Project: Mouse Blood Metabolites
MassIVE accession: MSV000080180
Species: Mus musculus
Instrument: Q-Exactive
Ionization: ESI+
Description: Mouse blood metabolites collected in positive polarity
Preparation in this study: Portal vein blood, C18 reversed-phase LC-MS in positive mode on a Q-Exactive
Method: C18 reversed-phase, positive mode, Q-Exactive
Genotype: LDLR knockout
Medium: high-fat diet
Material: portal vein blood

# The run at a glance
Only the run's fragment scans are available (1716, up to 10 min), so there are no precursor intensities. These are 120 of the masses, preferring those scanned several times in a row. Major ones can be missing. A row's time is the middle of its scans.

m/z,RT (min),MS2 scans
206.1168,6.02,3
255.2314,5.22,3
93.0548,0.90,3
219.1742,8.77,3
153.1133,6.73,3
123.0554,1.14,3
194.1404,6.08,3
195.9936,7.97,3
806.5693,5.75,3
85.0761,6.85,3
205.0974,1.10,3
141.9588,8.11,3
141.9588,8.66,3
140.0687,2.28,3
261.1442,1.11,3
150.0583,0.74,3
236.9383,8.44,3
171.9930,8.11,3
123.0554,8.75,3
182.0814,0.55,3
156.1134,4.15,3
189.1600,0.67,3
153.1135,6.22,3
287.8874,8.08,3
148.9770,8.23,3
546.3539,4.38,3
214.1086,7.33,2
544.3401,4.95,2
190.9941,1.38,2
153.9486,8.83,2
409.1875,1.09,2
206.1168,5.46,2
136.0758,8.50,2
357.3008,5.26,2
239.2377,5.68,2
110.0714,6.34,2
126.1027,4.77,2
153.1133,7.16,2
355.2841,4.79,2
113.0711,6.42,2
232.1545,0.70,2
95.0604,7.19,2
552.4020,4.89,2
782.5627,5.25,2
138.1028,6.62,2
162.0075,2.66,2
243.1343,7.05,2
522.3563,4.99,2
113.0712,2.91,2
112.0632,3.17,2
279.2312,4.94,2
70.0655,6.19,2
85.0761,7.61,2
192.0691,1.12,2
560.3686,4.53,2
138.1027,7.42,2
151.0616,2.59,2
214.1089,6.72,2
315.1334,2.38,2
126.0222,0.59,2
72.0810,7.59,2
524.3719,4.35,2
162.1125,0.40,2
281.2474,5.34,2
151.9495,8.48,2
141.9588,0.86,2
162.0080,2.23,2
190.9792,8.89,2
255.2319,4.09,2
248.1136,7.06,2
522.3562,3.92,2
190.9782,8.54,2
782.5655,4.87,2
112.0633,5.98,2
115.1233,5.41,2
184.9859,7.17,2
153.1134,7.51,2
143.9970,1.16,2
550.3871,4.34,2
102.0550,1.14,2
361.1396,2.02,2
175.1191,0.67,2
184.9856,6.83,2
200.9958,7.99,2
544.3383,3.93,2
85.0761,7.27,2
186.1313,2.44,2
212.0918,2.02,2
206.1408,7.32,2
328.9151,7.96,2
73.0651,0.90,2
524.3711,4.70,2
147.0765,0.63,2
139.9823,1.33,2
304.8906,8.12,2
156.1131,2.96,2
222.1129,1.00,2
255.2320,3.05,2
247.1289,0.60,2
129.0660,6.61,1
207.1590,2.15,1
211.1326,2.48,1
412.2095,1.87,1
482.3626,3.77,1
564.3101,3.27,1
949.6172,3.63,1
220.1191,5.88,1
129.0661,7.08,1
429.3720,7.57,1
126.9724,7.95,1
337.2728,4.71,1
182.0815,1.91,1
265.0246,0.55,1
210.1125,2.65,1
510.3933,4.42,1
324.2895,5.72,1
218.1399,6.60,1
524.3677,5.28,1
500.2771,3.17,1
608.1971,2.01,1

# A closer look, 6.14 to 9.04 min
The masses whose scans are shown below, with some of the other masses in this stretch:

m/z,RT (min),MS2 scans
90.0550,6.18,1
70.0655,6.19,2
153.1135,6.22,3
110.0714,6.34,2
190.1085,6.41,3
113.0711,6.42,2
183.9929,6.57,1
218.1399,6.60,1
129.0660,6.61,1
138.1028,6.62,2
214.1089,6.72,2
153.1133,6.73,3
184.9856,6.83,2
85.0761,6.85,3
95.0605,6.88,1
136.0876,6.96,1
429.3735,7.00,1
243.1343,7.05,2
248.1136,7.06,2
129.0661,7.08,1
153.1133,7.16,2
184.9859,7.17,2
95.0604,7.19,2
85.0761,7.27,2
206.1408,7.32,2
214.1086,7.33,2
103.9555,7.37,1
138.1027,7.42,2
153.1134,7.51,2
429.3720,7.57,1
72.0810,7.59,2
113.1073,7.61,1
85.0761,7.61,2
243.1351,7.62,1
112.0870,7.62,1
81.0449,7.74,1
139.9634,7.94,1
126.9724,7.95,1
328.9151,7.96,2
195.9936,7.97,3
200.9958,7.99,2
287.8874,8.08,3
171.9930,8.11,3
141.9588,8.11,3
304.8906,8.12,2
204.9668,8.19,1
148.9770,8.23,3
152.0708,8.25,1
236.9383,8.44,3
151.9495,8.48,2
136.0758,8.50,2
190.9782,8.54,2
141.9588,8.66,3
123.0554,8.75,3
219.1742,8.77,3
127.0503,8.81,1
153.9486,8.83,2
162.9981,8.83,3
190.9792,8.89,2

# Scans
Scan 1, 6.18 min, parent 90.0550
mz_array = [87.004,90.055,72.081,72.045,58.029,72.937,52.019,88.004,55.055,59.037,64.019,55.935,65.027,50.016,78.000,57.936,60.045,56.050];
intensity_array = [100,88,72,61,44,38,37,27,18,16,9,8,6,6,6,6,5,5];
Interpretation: C3H8NO2+; most likely C3H7NO2 as [M+H]+. No structure assigned.

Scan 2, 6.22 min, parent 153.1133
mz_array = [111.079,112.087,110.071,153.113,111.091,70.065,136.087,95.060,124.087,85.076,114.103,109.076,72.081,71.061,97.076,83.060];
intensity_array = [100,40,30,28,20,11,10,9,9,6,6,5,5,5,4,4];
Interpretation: Composition C7H13N4+; not identified further.
Peaks:
  m/z 70.065 C4H8N+
  m/z 71.061 C3H7N2+
  m/z 72.081 C4H10N+
  m/z 83.060 C4H7N2+
  m/z 85.076 C4H9N2+
  m/z 95.060 C5H7N2+
  m/z 97.076 C5H9N2+
  m/z 109.076 C6H9N2+
  m/z 110.071 C5H8N3+
  m/z 111.091 C6H11N2+
  m/z 112.087 C5H10N3+
  m/z 114.103 C5H12N3+
  m/z 124.087 C6H10N3+
  m/z 136.087 C7H10N3+
  m/z 153.113 C7H13N4+ precursor

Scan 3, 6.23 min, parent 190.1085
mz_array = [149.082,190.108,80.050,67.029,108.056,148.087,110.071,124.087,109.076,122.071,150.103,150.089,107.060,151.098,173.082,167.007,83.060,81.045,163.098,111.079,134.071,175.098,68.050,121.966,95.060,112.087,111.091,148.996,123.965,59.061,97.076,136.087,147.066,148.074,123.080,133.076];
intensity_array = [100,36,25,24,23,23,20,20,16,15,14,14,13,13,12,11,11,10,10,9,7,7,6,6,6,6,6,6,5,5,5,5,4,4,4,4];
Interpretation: Composition C9H12N5+; not identified further.
Peaks:
  m/z 59.061 C2H7N2+
  m/z 67.029 C3H3N2+
  m/z 68.050 C4H6N+
  m/z 80.050 C5H6N+
  m/z 81.045 C4H5N2+
  m/z 83.060 C4H7N2+
  m/z 95.060 C5H7N2+
  m/z 97.076 C5H9N2+
  m/z 107.060 C6H7N2+
  m/z 108.056 C5H6N3+
  m/z 109.076 C6H9N2+
  m/z 110.071 C5H8N3+
  m/z 112.087 C5H10N3+
  m/z 122.071 C6H8N3+
  m/z 124.087 C6H10N3+
  m/z 133.076 C8H9N2+
  m/z 134.071 C7H8N3+
  m/z 136.087 C7H10N3+
  m/z 147.066 C7H7N4+
  m/z 148.087 C8H10N3+
  m/z 149.082 C7H9N4+
  m/z 150.089 C7H10N4+•
  m/z 150.103 C8H12N3+
  m/z 151.098 C7H11N4+
  m/z 163.098 C8H11N4+
  m/z 173.082 C9H9N4+
  m/z 190.108 C9H12N5+ precursor

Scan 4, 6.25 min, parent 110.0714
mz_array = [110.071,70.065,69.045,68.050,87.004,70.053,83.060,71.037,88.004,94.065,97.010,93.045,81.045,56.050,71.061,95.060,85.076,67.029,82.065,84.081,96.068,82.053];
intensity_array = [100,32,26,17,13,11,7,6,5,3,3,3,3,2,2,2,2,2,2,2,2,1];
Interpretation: Composition C5H8N3+; not identified further.
Peaks:
  m/z 56.050 C3H6N+
  m/z 67.029 C3H3N2+
  m/z 68.050 C4H6N+
  m/z 69.045 C3H5N2+
  m/z 70.065 C4H8N+
  m/z 71.061 C3H7N2+
  m/z 81.045 C4H5N2+
  m/z 83.060 C4H7N2+
  m/z 93.045 C5H5N2+
  m/z 110.071 C5H8N3+ precursor

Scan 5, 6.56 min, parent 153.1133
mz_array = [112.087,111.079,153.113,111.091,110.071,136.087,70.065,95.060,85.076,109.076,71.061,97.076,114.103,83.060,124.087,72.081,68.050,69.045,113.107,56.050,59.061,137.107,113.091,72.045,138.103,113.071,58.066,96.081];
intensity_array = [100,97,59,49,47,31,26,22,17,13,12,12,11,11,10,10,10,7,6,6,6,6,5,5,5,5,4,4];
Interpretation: Composition C7H13N4+; not identified further.
Peaks:
  m/z 56.050 C3H6N+
  m/z 58.066 C3H8N+
  m/z 59.061 C2H7N2+
  m/z 68.050 C4H6N+
  m/z 69.045 C3H5N2+
  m/z 70.065 C4H8N+
  m/z 71.061 C3H7N2+
  m/z 72.081 C4H10N+
  m/z 83.060 C4H7N2+
  m/z 85.076 C4H9N2+
  m/z 95.060 C5H7N2+
  m/z 96.081 C6H10N+
  m/z 97.076 C5H9N2+
  m/z 109.076 C6H9N2+
  m/z 110.071 C5H8N3+
  m/z 111.091 C6H11N2+
  m/z 112.087 C5H10N3+
  m/z 113.107 C6H13N2+
  m/z 114.103 C5H12N3+
  m/z 124.087 C6H10N3+
  m/z 136.087 C7H10N3+
  m/z 153.113 C7H13N4+ precursor

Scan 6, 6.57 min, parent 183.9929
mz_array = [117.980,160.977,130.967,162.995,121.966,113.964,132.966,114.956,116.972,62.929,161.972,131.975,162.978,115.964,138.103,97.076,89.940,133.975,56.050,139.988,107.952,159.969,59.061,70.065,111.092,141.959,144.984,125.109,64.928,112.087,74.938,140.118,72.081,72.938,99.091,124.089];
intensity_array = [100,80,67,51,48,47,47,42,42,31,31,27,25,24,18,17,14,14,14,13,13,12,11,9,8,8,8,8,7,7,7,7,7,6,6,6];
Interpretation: Likely inorganic or metal-containing ion.

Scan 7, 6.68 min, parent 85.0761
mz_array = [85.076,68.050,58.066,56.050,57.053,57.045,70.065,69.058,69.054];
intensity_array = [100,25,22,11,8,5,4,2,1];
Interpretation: Composition C4H9N2+; not identified further.
Peaks:
  m/z 56.050 C3H6N+
  m/z 57.045 C2H5N2+
  m/z 58.066 C3H8N+
  m/z 68.050 C4H6N+
  m/z 85.076 C4H9N2+ precursor

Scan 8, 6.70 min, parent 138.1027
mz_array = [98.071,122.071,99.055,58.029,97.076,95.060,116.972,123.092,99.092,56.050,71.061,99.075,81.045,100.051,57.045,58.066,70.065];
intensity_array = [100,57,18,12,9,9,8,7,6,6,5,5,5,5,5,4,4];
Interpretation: Composition C7H12N3+; not identified further.
Peaks:
  m/z 56.050 C3H6N+
  m/z 57.045 C2H5N2+
  m/z 58.066 C3H8N+
  m/z 70.065 C4H8N+
  m/z 71.061 C3H7N2+
  m/z 81.045 C4H5N2+
  m/z 95.060 C5H7N2+
  m/z 97.076 C5H9N2+
  m/z 98.071 C4H8N3+
  m/z 99.092 C5H11N2+
  m/z 122.071 C6H8N3+

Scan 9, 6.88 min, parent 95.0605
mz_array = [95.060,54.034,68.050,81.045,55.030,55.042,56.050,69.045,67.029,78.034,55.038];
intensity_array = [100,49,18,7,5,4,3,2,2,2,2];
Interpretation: Composition C5H7N2+; not identified further.
Peaks:
  m/z 54.034 C3H4N+
  m/z 55.030 C2H3N2+
  m/z 56.050 C3H6N+
  m/z 67.029 C3H3N2+
  m/z 68.050 C4H6N+
  m/z 69.045 C3H5N2+
  m/z 78.034 C5H4N+
  m/z 81.045 C4H5N2+
  m/z 95.060 C5H7N2+ precursor

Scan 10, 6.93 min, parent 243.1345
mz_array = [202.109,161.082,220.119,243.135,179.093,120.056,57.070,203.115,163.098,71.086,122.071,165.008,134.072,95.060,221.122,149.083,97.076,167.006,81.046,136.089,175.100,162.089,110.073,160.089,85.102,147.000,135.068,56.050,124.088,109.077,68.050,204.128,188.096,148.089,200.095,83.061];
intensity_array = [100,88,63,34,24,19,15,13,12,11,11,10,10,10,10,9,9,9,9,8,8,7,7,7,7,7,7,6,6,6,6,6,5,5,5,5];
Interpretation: Composition C12H15N6+; not identified further. Another ion of the same compound would help confirm this.
Peaks:
  m/z 56.050 C3H6N+
  m/z 57.070 C4H9+
  m/z 68.050 C4H6N+
  m/z 71.086 C5H11+
  m/z 81.046 C4H5N2+
  m/z 83.061 C4H7N2+
  m/z 95.060 C5H7N2+
  m/z 97.076 C5H9N2+
  m/z 120.056 C6H6N3+
  m/z 122.071 C6H8N3+
  m/z 134.072 C7H8N3+
  m/z 149.083 C7H9N4+
  m/z 161.082 C8H9N4+
  m/z 163.098 C8H11N4+
  m/z 202.109 C10H12N5+
  m/z 243.135 C12H15N6+ precursor

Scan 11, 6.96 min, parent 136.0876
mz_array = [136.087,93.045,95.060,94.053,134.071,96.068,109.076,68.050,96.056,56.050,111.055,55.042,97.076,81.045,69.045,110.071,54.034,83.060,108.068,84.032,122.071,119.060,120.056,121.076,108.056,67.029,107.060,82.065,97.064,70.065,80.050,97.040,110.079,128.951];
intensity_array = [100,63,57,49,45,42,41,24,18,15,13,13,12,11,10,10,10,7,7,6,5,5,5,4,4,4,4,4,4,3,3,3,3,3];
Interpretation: Composition C7H10N3+; not identified further.
Peaks:
  m/z 54.034 C3H4N+
  m/z 56.050 C3H6N+
  m/z 67.029 C3H3N2+
  m/z 68.050 C4H6N+
  m/z 69.045 C3H5N2+
  m/z 70.065 C4H8N+
  m/z 80.050 C5H6N+
  m/z 81.045 C4H5N2+
  m/z 82.065 C5H8N+
  m/z 83.060 C4H7N2+
  m/z 93.045 C5H5N2+
  m/z 94.053 C5H6N2+•
  m/z 95.060 C5H7N2+
  m/z 96.056 C4H6N3+
  m/z 97.076 C5H9N2+
  m/z 107.060 C6H7N2+
  m/z 108.056 C5H6N3+
  m/z 108.068 C6H8N2+•
  m/z 109.076 C6H9N2+
  m/z 110.071 C5H8N3+
  m/z 119.060 C7H7N2+
  m/z 120.056 C6H6N3+
  m/z 122.071 C6H8N3+
  m/z 136.087 C7H10N3+ precursor

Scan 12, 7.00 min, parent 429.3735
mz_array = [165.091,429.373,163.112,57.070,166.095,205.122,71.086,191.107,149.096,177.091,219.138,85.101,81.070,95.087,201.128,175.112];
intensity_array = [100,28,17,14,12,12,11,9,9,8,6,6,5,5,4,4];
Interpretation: Composition C29H49O2+; not identified further.
Peaks:
  m/z 57.070 C4H9+
  m/z 71.086 C5H11+
  m/z 81.070 C6H9+
  m/z 85.101 C6H13+
  m/z 95.087 C7H11+
  m/z 149.096 C10H13O+
  m/z 163.112 C11H15O+
  m/z 165.091 C10H13O2+
  m/z 175.112 C12H15O+
  m/z 177.091 C11H13O2+
  m/z 191.107 C12H15O2+
  m/z 201.128 C14H17O+
  m/z 205.122 C13H17O2+
  m/z 219.138 C14H19O2+
  m/z 429.373 C29H49O2+ precursor
Candidates, with the chance of each:
  Cc1c(C)c2c(c(C)c1O)C=CC(C)(CCCC(C)CCCC(C)CCCC(C)C)O2 as [M+H]+ 0.12
  Tocopherylquinone, CC1=C(C)C(=O)C(CCC(C)(O)CCCC(C)CCCC(C)CCCC(C)C)=C(C)C1=O as [M+H-H2O]+ 0.09
  Cc1c(C)c2c(c(C)c1O)CCC(C)(CCCC(C)CCCC(C)CCCC(C)(C)O)O2 as [M+H-H2O]+ 0.04
  13-hydroxy-alpha-tocopherol, Cc1c(C)c2c(c(C)c1O)CCC(C)(CCCC(C)CCCC(C)CCCC(C)CO)O2 as [M+H-H2O]+ 0.03
  something else 0.72

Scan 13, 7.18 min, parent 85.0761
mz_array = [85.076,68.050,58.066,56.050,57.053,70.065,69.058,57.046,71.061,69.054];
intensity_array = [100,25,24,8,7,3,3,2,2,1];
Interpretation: Composition C4H9N2+; not identified further.
Peaks:
  m/z 56.050 C3H6N+
  m/z 57.046 C2H5N2+
  m/z 58.066 C3H8N+
  m/z 68.050 C4H6N+
  m/z 71.061 C3H7N2+
  m/z 85.076 C4H9N2+ precursor

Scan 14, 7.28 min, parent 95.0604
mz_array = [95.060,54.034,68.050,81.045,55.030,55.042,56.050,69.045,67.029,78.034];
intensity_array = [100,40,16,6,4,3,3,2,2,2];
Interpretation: Composition C5H7N2+; not identified further.
Peaks:
  m/z 54.034 C3H4N+
  m/z 55.030 C2H3N2+
  m/z 56.050 C3H6N+
  m/z 67.029 C3H3N2+
  m/z 68.050 C4H6N+
  m/z 69.045 C3H5N2+
  m/z 78.034 C5H4N+
  m/z 81.045 C4H5N2+
  m/z 95.060 C5H7N2+ precursor

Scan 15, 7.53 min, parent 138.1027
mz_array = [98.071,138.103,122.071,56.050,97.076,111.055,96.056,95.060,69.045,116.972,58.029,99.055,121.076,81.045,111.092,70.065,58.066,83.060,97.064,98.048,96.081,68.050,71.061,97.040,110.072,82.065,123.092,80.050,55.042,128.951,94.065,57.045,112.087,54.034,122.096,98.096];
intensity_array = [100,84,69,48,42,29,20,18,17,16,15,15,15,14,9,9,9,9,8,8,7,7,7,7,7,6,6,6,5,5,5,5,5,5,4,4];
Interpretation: Composition C7H12N3+; not identified further.
Peaks:
  m/z 54.034 C3H4N+
  m/z 56.050 C3H6N+
  m/z 57.045 C2H5N2+
  m/z 58.066 C3H8N+
  m/z 68.050 C4H6N+
  m/z 69.045 C3H5N2+
  m/z 70.065 C4H8N+
  m/z 71.061 C3H7N2+
  m/z 80.050 C5H6N+
  m/z 81.045 C4H5N2+
  m/z 82.065 C5H8N+
  m/z 83.060 C4H7N2+
  m/z 94.065 C6H8N+
  m/z 95.060 C5H7N2+
  m/z 96.056 C4H6N3+
  m/z 96.081 C6H10N+
  m/z 97.076 C5H9N2+
  m/z 98.071 C4H8N3+
  m/z 98.096 C6H12N+
  m/z 110.072 C5H8N3+
  m/z 111.092 C6H11N2+
  m/z 112.087 C5H10N3+
  m/z 121.076 C7H9N2+
  m/z 122.071 C6H8N3+
  m/z 138.103 C7H12N3+ precursor

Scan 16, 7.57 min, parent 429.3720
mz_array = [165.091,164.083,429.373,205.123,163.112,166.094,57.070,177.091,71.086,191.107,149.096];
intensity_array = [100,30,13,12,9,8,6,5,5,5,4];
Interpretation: Composition C29H49O2+; not identified further.
Peaks:
  m/z 57.070 C4H9+
  m/z 71.086 C5H11+
  m/z 149.096 C10H13O+
  m/z 163.112 C11H15O+
  m/z 164.083 C10H12O2+•
  m/z 165.091 C10H13O2+
  m/z 177.091 C11H13O2+
  m/z 191.107 C12H15O2+
  m/z 205.123 C13H17O2+
  m/z 429.373 C29H49O2+ precursor
Candidates for C29H48O2 [M+H]+, with the chance of each:
  Cc1c(C)c2c(c(C)c1O)CCC(C)(C=CCC(C)CCCC(C)CCCC(C)C)O2 0.26
  something else 0.74

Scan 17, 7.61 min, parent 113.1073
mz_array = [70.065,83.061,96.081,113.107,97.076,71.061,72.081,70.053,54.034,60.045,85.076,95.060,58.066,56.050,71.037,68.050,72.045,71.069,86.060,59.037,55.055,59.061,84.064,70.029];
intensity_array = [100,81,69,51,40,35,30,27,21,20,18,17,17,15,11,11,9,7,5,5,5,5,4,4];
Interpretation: Composition C6H13N2+; not identified further.
Peaks:
  m/z 54.034 C3H4N+
  m/z 55.055 C4H7+
  m/z 56.050 C3H6N+
  m/z 58.066 C3H8N+
  m/z 59.061 C2H7N2+
  m/z 68.050 C4H6N+
  m/z 70.065 C4H8N+
  m/z 71.061 C3H7N2+
  m/z 72.081 C4H10N+
  m/z 83.061 C4H7N2+
  m/z 85.076 C4H9N2+
  m/z 96.081 C6H10N+
  m/z 97.076 C5H9N2+
  m/z 113.107 C6H13N2+ precursor

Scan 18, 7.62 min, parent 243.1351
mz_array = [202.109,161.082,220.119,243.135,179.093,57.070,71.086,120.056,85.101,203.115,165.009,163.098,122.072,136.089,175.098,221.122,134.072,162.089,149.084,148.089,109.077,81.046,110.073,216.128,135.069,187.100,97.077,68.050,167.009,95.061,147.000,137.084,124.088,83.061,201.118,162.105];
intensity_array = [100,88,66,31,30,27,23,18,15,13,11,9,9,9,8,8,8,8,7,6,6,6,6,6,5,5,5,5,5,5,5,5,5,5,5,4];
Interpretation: Composition C12H15N6+; not identified further. Another ion of the same compound would help confirm this.
Peaks:
  m/z 57.070 C4H9+
  m/z 68.050 C4H6N+
  m/z 71.086 C5H11+
  m/z 81.046 C4H5N2+
  m/z 83.061 C4H7N2+
  m/z 95.061 C5H7N2+
  m/z 97.077 C5H9N2+
  m/z 109.077 C6H9N2+
  m/z 120.056 C6H6N3+
  m/z 122.072 C6H8N3+
  m/z 124.088 C6H10N3+
  m/z 134.072 C7H8N3+
  m/z 161.082 C8H9N4+
  m/z 163.098 C8H11N4+
  m/z 175.098 C9H11N4+
  m/z 202.109 C10H12N5+
  m/z 243.135 C12H15N6+ precursor

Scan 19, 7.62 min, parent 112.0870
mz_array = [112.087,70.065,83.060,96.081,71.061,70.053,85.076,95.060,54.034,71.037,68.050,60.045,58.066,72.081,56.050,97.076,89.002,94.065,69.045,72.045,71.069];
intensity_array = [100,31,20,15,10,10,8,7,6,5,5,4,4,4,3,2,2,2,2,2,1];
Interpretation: Composition C5H10N3+; not identified further.
Peaks:
  m/z 54.034 C3H4N+
  m/z 56.050 C3H6N+
  m/z 58.066 C3H8N+
  m/z 68.050 C4H6N+
  m/z 69.045 C3H5N2+
  m/z 70.065 C4H8N+
  m/z 71.061 C3H7N2+
  m/z 72.081 C4H10N+
  m/z 83.060 C4H7N2+
  m/z 85.076 C4H9N2+
  m/z 95.060 C5H7N2+
  m/z 112.087 C5H10N3+ precursor

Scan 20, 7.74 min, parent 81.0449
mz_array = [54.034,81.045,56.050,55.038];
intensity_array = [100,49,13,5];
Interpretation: C4H5N2+; most likely C4H4N2 as [M+H]+. No structure assigned.
Peaks:
  m/z 54.034 C3H4N+
  m/z 81.045 C4H5N2+ precursor
Candidates for C4H4N2 [M+H]+, with the chance of each:
  Pyrazine, c1cnccn1 0.32
  Pyrimidine, c1cncnc1 0.26
  Pyridazine, c1ccnnc1 0.07
  something else 0.35

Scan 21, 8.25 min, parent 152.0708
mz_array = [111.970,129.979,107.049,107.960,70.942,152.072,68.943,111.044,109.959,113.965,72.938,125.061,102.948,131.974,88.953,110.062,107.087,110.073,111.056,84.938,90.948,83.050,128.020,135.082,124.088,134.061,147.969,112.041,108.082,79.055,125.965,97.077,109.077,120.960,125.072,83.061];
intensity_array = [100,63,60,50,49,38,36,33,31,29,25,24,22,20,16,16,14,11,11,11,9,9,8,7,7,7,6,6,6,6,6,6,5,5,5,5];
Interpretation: Composition C8H10NO2+; not identified further. Some main peaks are unassigned, so the spectrum may be mixed.

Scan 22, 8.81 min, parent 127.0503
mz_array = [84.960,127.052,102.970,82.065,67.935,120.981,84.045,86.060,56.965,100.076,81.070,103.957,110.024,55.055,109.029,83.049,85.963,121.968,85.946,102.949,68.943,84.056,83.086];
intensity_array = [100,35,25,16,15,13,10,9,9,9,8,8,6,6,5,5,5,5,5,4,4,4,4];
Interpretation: Composition C5H7N2O2+; not identified further. Some main peaks are unassigned, so the spectrum may be mixed.

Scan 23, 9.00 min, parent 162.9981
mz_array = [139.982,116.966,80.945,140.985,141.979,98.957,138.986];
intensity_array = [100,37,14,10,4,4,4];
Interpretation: Likely inorganic or metal-containing ion.

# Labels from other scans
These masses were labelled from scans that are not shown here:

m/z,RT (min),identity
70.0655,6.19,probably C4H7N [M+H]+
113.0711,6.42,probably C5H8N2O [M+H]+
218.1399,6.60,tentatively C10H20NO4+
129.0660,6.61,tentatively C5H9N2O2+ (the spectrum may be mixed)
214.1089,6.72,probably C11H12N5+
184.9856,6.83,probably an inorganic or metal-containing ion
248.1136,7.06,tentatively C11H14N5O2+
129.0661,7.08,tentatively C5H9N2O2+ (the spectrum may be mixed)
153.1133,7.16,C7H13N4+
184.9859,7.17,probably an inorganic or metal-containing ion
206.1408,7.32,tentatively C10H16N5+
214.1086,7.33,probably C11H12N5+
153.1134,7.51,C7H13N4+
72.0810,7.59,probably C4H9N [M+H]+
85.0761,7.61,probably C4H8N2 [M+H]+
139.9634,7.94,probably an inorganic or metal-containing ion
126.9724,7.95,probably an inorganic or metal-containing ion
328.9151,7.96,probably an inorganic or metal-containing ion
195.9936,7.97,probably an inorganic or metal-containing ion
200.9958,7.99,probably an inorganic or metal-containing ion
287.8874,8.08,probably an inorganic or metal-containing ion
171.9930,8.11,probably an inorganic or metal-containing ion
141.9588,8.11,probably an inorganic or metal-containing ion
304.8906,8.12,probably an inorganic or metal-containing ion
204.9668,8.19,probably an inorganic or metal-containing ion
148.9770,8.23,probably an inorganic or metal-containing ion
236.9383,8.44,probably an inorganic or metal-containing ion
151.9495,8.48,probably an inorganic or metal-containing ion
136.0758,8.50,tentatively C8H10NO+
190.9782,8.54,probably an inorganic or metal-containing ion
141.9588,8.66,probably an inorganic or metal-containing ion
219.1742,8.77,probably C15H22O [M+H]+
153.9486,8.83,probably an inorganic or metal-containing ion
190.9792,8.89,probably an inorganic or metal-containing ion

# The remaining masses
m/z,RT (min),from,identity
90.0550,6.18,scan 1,probably C3H7NO2 [M+H]+
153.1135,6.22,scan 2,C7H13N4+
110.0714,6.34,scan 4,C5H8N3+
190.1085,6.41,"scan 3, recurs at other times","C9H12N5+ (perhaps background, or a peak's tail)"
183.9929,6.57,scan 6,probably an inorganic or metal-containing ion
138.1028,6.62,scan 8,C7H12N3+
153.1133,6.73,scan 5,C7H13N4+
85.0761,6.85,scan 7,C4H9N2+
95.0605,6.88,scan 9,C5H7N2+
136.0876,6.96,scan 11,C7H10N3+
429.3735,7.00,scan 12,C29H49O2+
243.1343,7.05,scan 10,probably C12H15N6+
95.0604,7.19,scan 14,C5H7N2+
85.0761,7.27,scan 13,C4H9N2+
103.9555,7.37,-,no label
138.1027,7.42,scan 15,C7H12N3+
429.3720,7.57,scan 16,C29H49O2+
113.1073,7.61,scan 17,C6H13N2+
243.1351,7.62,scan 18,probably C12H15N6+
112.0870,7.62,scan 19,C5H10N3+
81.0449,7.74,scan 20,probably C4H4N2 [M+H]+
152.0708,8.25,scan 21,probably C8H10NO2+ (the spectrum may be mixed)
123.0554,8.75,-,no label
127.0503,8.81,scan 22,probably C5H7N2O2+ (the spectrum may be mixed)
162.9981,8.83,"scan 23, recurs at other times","probably an inorganic or metal-containing ion (perhaps background, or a peak's tail)"